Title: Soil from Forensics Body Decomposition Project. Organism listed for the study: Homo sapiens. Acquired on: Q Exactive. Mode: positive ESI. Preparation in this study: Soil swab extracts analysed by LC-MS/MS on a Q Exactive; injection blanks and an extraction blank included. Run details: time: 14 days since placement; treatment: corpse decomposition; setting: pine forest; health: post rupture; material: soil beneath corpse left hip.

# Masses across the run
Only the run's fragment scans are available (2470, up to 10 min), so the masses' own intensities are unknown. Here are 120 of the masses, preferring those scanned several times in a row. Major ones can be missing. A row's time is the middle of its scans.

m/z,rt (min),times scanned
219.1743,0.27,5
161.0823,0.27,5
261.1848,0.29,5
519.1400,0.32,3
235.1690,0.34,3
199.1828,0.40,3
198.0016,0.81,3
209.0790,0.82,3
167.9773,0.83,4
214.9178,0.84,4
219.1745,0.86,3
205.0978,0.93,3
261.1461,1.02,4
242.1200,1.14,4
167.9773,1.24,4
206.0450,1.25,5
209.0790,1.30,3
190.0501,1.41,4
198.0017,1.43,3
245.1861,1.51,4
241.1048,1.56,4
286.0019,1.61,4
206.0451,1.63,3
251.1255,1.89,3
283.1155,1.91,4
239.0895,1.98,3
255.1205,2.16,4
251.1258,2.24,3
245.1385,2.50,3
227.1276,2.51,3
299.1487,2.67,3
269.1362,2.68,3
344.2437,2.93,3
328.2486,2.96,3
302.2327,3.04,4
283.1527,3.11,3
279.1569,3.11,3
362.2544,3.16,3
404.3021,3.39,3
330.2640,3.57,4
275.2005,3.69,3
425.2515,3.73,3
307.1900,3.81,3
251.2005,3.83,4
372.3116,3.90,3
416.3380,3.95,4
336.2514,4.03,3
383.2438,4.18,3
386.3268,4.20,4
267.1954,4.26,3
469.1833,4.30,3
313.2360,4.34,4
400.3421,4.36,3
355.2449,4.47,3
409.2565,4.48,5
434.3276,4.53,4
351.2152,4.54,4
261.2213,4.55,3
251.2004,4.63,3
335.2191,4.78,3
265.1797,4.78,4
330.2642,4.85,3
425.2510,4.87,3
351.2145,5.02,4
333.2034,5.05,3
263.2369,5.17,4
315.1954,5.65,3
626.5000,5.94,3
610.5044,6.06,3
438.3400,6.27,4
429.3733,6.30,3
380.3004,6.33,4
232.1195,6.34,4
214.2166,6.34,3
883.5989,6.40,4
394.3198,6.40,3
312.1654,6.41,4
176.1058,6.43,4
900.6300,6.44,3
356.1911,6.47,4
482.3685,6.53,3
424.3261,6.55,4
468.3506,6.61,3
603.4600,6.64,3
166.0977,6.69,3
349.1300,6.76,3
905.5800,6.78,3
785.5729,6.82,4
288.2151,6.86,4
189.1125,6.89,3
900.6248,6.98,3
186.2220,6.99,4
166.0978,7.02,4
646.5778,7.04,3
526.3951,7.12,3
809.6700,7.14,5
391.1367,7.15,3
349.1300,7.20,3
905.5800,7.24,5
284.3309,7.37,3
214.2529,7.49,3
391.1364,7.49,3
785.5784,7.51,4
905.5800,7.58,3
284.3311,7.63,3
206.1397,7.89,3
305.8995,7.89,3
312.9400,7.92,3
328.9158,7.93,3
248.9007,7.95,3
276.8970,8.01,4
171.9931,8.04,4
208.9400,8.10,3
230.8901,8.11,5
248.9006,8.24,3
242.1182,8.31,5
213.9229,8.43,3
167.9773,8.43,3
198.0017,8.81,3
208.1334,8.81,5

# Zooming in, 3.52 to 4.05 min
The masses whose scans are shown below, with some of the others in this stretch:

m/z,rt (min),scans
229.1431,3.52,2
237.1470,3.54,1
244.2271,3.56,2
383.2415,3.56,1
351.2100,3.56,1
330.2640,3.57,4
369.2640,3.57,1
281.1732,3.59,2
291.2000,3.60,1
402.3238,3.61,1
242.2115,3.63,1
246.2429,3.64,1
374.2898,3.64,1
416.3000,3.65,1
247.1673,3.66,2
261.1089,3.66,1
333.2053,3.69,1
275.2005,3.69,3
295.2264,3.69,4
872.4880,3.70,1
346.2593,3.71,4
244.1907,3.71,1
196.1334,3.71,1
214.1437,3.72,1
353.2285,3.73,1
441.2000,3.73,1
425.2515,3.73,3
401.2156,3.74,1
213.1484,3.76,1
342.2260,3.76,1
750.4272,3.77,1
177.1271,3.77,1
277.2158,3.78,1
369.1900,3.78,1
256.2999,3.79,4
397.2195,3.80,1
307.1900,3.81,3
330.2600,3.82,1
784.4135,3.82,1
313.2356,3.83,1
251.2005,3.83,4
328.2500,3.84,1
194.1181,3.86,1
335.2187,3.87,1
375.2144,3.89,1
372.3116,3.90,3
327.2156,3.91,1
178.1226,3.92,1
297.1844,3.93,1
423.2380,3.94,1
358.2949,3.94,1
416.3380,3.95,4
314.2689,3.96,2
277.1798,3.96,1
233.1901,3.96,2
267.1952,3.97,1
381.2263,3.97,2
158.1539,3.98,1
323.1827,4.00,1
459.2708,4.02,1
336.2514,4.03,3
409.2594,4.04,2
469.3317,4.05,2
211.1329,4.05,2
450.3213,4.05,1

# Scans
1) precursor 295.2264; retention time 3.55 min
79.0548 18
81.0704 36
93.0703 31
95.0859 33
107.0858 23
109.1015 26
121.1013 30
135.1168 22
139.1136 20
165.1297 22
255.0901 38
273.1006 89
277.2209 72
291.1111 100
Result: The ion is C18H31O3+.

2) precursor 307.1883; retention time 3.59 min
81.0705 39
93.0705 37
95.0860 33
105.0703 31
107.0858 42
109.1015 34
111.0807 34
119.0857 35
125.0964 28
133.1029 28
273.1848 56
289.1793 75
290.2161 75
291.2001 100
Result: Best ion formula, uncertain: C18H27O4+. This scan alone may not settle the call.

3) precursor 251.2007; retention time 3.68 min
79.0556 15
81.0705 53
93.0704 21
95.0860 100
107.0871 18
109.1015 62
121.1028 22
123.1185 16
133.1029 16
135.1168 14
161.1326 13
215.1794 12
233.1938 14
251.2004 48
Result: The ion is C16H27O2+.
Peaks:
m/z 81.0705 C6H9+
m/z 93.0704 C7H9+
m/z 95.0860 C7H11+
m/z 109.1015 C8H13+
m/z 161.1326 C12H17+
m/z 215.1794 C16H23+
m/z 251.2004 C16H27O2+ (precursor)

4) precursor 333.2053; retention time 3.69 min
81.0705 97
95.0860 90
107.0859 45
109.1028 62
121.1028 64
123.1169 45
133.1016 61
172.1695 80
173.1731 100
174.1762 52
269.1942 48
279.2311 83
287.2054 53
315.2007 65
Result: Fragments with one fitting formula: 123.1169 C9H15+, 107.0859 C8H11+, 95.0860 C7H11+, 81.0705 C6H9+. Formula: undetermined. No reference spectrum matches.

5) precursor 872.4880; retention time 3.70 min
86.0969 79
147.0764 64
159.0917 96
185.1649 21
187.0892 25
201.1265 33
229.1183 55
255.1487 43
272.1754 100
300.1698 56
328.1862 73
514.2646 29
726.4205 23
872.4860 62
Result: Fragments with one fitting formula: 159.0917 C10H11N2+, 147.0764 C5H11N2O3+, 86.0969 C5H12N+. Formula: undetermined. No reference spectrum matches.

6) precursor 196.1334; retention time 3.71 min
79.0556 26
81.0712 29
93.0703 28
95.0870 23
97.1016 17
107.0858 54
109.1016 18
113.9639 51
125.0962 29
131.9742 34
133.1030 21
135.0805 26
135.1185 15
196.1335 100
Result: The ion is C11H18NO2+.

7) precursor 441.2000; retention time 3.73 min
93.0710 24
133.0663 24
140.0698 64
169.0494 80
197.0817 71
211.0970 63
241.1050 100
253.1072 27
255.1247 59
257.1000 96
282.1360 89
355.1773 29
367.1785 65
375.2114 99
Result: Fragments with one fitting formula: 93.0710 C7H9+. Formula: undetermined. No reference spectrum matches.

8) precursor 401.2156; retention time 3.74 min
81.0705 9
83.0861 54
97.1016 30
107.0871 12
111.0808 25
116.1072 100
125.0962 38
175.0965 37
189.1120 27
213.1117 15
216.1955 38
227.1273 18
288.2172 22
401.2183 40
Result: Fragments with one fitting formula: 97.1016 C7H13+, 83.0861 C6H11+, 81.0705 C6H9+. Formula: undetermined. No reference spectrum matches.

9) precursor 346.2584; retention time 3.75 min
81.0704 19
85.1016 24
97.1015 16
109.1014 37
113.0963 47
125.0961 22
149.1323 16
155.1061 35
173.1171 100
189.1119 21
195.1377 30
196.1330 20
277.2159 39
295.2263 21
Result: C18H36NO5+; most likely C18H32O5 as [M+NH4]+. No structure assigned.
Peaks:
m/z 81.0704 C6H9+
m/z 85.1016 C6H13+
m/z 97.1015 C7H13+
m/z 109.1014 C8H13+
m/z 113.0963 C7H13O+
m/z 125.0961 C8H13O+
m/z 149.1323 C11H17+
m/z 155.1061 C9H15O2+
m/z 173.1171 C9H17O3+
m/z 189.1119 C9H17O4+

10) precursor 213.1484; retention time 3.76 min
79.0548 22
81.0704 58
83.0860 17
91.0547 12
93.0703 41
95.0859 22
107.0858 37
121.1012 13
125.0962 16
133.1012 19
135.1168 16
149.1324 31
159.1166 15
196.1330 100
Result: The ion is C12H21O3+.
Peaks:
m/z 79.0548 C6H7+
m/z 81.0704 C6H9+
m/z 83.0860 C6H11+
m/z 91.0547 C7H7+
m/z 93.0703 C7H9+
m/z 95.0859 C7H11+
m/z 107.0858 C8H11+
m/z 125.0962 C8H13O+
m/z 149.1324 C11H17+
m/z 159.1166 C12H15+
Candidates for C12H22O4 [M+H-H2O]+, with the chance of each:
13% Dodecanedioic acid, O=C(O)CCCCCCCCCCC(=O)O
87% none of these

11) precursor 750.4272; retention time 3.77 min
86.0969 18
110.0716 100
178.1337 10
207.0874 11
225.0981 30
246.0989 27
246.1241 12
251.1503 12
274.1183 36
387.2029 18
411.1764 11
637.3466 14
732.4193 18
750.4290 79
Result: Mass differences fit H2O to 732.4193. Fragments with one fitting formula: 86.0969 C5H12N+. Formula: undetermined. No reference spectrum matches.

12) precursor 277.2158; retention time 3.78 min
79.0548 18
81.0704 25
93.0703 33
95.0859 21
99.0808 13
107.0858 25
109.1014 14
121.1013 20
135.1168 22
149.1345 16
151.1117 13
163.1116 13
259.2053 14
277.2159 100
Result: The ion is C18H29O2+.
Peaks:
m/z 79.0548 C6H7+
m/z 81.0704 C6H9+
m/z 93.0703 C7H9+
m/z 95.0859 C7H11+
m/z 99.0808 C6H11O+
m/z 107.0858 C8H11+
m/z 109.1014 C8H13+
m/z 151.1117 C10H15O+
m/z 163.1116 C11H15O+
m/z 259.2053 C18H27O+
m/z 277.2159 C18H29O2+ (precursor)

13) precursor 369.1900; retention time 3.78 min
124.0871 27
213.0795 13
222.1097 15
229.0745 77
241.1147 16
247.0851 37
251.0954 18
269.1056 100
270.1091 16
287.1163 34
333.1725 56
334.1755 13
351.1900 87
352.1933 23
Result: Formula: undetermined. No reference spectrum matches.

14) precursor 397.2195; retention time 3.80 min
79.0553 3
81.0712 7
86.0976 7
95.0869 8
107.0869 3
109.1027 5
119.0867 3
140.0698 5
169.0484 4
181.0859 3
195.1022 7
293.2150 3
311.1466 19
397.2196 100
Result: Fragments with one fitting formula: 119.0867 C9H11+, 86.0976 C5H12N+, 79.0553 C6H7+. Formula: undetermined. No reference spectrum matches.

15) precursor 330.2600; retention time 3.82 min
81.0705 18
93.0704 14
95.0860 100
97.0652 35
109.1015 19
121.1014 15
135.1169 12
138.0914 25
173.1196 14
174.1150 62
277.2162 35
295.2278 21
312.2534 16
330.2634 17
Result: Fragments with one fitting formula: 109.1015 C8H13+, 95.0860 C7H11+, 93.0704 C7H9+, 81.0705 C6H9+. Formula: undetermined. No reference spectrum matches.

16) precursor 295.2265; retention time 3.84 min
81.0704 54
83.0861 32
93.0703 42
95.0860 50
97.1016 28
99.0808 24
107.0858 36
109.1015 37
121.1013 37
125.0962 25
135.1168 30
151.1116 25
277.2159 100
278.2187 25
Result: The ion is C18H31O3+.
Peaks:
m/z 81.0704 C6H9+
m/z 83.0861 C6H11+
m/z 93.0703 C7H9+
m/z 95.0860 C7H11+
m/z 97.1016 C7H13+
m/z 99.0808 C6H11O+
m/z 107.0858 C8H11+
m/z 109.1015 C8H13+
m/z 125.0962 C8H13O+
m/z 151.1116 C10H15O+
m/z 277.2159 C18H29O2+

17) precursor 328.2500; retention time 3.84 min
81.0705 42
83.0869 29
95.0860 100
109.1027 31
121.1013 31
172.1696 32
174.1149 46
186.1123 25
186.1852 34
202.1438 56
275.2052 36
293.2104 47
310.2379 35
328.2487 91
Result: Best ion formula, uncertain: C18H34NO4+.
Peaks:
m/z 81.0705 C6H9+
m/z 95.0860 C7H11+
m/z 172.1696 C10H22NO+
m/z 186.1123 C9H16NO3+
m/z 186.1852 C11H24NO+
m/z 202.1438 C10H20NO3+
m/z 293.2104 C18H29O3+
m/z 310.2379 C18H32NO3+
m/z 328.2487 C18H34NO4+ (precursor)

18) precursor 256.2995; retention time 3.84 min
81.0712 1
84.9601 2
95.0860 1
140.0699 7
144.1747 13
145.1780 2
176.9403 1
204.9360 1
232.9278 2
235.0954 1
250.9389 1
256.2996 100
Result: Best ion formula, uncertain: C17H38N+. This scan alone may not settle the call.

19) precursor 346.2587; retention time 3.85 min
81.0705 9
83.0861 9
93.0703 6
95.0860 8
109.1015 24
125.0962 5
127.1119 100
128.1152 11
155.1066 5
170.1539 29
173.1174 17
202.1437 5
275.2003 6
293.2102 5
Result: The ion is C18H36NO5+.
Peaks:
m/z 81.0705 C6H9+
m/z 83.0861 C6H11+
m/z 93.0703 C7H9+
m/z 95.0860 C7H11+
m/z 109.1015 C8H13+
m/z 125.0962 C8H13O+
m/z 127.1119 C8H15O+
m/z 155.1066 C9H15O2+
m/z 170.1539 C10H20NO+
m/z 173.1174 C9H17O3+
m/z 202.1437 C10H20NO3+
m/z 275.2003 C18H27O2+
m/z 293.2102 C18H29O3+

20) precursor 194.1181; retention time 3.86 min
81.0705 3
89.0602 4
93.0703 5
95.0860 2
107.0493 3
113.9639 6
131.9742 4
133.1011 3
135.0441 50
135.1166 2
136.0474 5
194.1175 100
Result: The ion is C11H16NO2+.
Peaks:
m/z 81.0705 C6H9+
m/z 93.0703 C7H9+
m/z 95.0860 C7H11+
m/z 107.0493 C7H7O+
m/z 135.0441 C8H7O2+
m/z 194.1175 C11H16NO2+ (precursor)

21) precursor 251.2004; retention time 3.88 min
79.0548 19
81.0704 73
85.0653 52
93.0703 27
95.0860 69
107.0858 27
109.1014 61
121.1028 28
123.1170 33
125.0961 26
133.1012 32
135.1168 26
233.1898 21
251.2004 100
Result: The ion is C16H27O2+.
Peaks:
m/z 79.0548 C6H7+
m/z 81.0704 C6H9+
m/z 85.0653 C5H9O+
m/z 93.0703 C7H9+
m/z 95.0860 C7H11+
m/z 107.0858 C8H11+
m/z 109.1014 C8H13+
m/z 123.1170 C9H15+
m/z 125.0961 C8H13O+
m/z 233.1898 C16H25O+
m/z 251.2004 C16H27O2+ (precursor)

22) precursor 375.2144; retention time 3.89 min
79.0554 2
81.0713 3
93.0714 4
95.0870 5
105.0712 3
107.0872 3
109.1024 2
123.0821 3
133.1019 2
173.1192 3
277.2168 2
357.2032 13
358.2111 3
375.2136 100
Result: The ion is C20H32NaO5+. This scan alone may not settle the call.

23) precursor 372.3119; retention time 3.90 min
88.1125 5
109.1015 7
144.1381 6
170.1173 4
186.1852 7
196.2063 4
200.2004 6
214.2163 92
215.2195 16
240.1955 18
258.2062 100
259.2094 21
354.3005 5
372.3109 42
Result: Best ion formula, uncertain: C21H42NO4+.
Peaks:
m/z 88.1125 C5H14N+
m/z 109.1015 C8H13+
m/z 144.1381 C8H18NO+
m/z 170.1173 C9H16NO2+
m/z 186.1852 C11H24NO+
m/z 196.2063 C13H26N+
m/z 200.2004 C12H26NO+
m/z 214.2163 C13H28NO+
m/z 240.1955 C14H26NO2+
m/z 258.2062 C14H28NO3+
m/z 354.3005 C21H40NO3+
m/z 372.3109 C21H42NO4+ (precursor)

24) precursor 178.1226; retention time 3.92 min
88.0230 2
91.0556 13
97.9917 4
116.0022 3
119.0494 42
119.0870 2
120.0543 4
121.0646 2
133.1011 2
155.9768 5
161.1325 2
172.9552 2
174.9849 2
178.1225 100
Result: The ion is C11H16NO+.
Peaks:
m/z 119.0494 C8H7O+
m/z 121.0646 C8H9O+
m/z 178.1225 C11H16NO+ (precursor)

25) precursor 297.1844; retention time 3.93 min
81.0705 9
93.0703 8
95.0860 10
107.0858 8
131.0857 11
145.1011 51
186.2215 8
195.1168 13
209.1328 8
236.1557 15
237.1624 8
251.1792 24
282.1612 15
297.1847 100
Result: The ion is C20H25O2+.
Peaks:
m/z 81.0705 C6H9+
m/z 93.0703 C7H9+
m/z 95.0860 C7H11+
m/z 107.0858 C8H11+
m/z 131.0857 C10H11+
m/z 145.1011 C11H13+
m/z 195.1168 C15H15+
m/z 209.1328 C16H17+
m/z 236.1557 C18H20+•
m/z 251.1792 C19H23+
m/z 282.1612 C19H22O2+•
m/z 297.1847 C20H25O2+ (precursor)

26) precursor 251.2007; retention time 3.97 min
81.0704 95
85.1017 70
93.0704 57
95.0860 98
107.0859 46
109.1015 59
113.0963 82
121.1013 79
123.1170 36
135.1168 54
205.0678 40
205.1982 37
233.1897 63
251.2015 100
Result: The ion is C16H27O2+.
Peaks:
m/z 81.0704 C6H9+
m/z 85.1017 C6H13+
m/z 93.0704 C7H9+
m/z 95.0860 C7H11+
m/z 107.0859 C8H11+
m/z 109.1015 C8H13+
m/z 113.0963 C7H13O+
m/z 123.1170 C9H15+
m/z 233.1897 C16H25O+
m/z 251.2015 C16H27O2+ (precursor)

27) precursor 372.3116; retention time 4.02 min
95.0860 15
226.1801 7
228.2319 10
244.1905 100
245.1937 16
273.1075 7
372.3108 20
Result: Best ion formula, uncertain: C21H42NO4+.
Peaks:
m/z 95.0860 C7H11+
m/z 226.1801 C13H24NO2+
m/z 228.2319 C14H30NO+
m/z 244.1905 C13H26NO3+
m/z 372.3108 C21H42NO4+ (precursor)

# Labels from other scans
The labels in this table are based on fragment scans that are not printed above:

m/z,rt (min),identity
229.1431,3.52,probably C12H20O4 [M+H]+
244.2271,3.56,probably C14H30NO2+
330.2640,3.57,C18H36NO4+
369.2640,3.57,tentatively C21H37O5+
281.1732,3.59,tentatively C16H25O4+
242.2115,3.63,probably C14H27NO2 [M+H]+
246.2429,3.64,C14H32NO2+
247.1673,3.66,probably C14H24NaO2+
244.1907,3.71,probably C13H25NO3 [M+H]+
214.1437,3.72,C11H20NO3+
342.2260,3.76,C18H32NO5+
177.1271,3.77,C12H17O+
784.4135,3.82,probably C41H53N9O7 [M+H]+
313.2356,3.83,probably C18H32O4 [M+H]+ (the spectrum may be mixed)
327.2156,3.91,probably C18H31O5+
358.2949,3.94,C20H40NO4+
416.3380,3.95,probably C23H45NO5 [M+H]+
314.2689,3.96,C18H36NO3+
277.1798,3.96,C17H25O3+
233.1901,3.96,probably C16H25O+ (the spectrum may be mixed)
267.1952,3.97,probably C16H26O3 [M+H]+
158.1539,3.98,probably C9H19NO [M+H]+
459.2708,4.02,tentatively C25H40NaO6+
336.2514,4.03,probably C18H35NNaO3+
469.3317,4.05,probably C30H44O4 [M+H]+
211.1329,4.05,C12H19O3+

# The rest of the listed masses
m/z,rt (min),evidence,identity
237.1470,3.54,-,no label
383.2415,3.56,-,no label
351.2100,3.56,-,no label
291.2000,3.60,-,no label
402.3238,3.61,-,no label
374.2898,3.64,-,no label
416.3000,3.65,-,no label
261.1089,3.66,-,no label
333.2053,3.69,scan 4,no label
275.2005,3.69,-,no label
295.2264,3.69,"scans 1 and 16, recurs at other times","probably C18H31O3+ (perhaps background, or a peak's tail)"
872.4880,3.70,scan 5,no label
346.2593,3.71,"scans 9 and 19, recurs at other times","probably C18H32O5 [M+NH4]+ (perhaps background, or a peak's tail)"
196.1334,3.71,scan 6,probably C11H18NO2+
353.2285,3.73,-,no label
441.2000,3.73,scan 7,no label
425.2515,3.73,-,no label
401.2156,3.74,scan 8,no label
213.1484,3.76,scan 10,C12H21O3+
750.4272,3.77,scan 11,no label
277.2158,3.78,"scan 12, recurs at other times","C18H29O2+ (perhaps background, or a peak's tail)"
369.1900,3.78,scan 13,no label
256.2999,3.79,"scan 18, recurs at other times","tentatively C17H38N+ (perhaps background, or a peak's tail)"
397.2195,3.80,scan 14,no label
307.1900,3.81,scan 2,tentatively C18H27O4+
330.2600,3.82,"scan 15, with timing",probably [M+NH4]+ of the molecule that gives 313.2356 (C18H32O4)
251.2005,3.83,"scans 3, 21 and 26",C16H27O2+
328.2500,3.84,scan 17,tentatively C18H34NO4+
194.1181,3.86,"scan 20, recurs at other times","C11H16NO2+ (perhaps background, or a peak's tail)"
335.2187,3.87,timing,probably [M+Na]+ of the molecule that gives 313.2356 (C18H32O4)
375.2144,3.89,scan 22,probably C20H32NaO5+
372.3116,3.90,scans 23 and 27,tentatively C21H42NO4+
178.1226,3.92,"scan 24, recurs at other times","C11H16NO+ (perhaps background, or a peak's tail)"
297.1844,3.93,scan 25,C20H25O2+
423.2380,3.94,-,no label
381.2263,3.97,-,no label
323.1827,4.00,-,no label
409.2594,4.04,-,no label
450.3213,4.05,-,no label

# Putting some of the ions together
- At 3.83 min, 3 masses probably come from one molecule, C18H32O4: 313.2356 [M+H]+, 335.2187 [M+Na]+ and 330.2600 [M+NH4]+.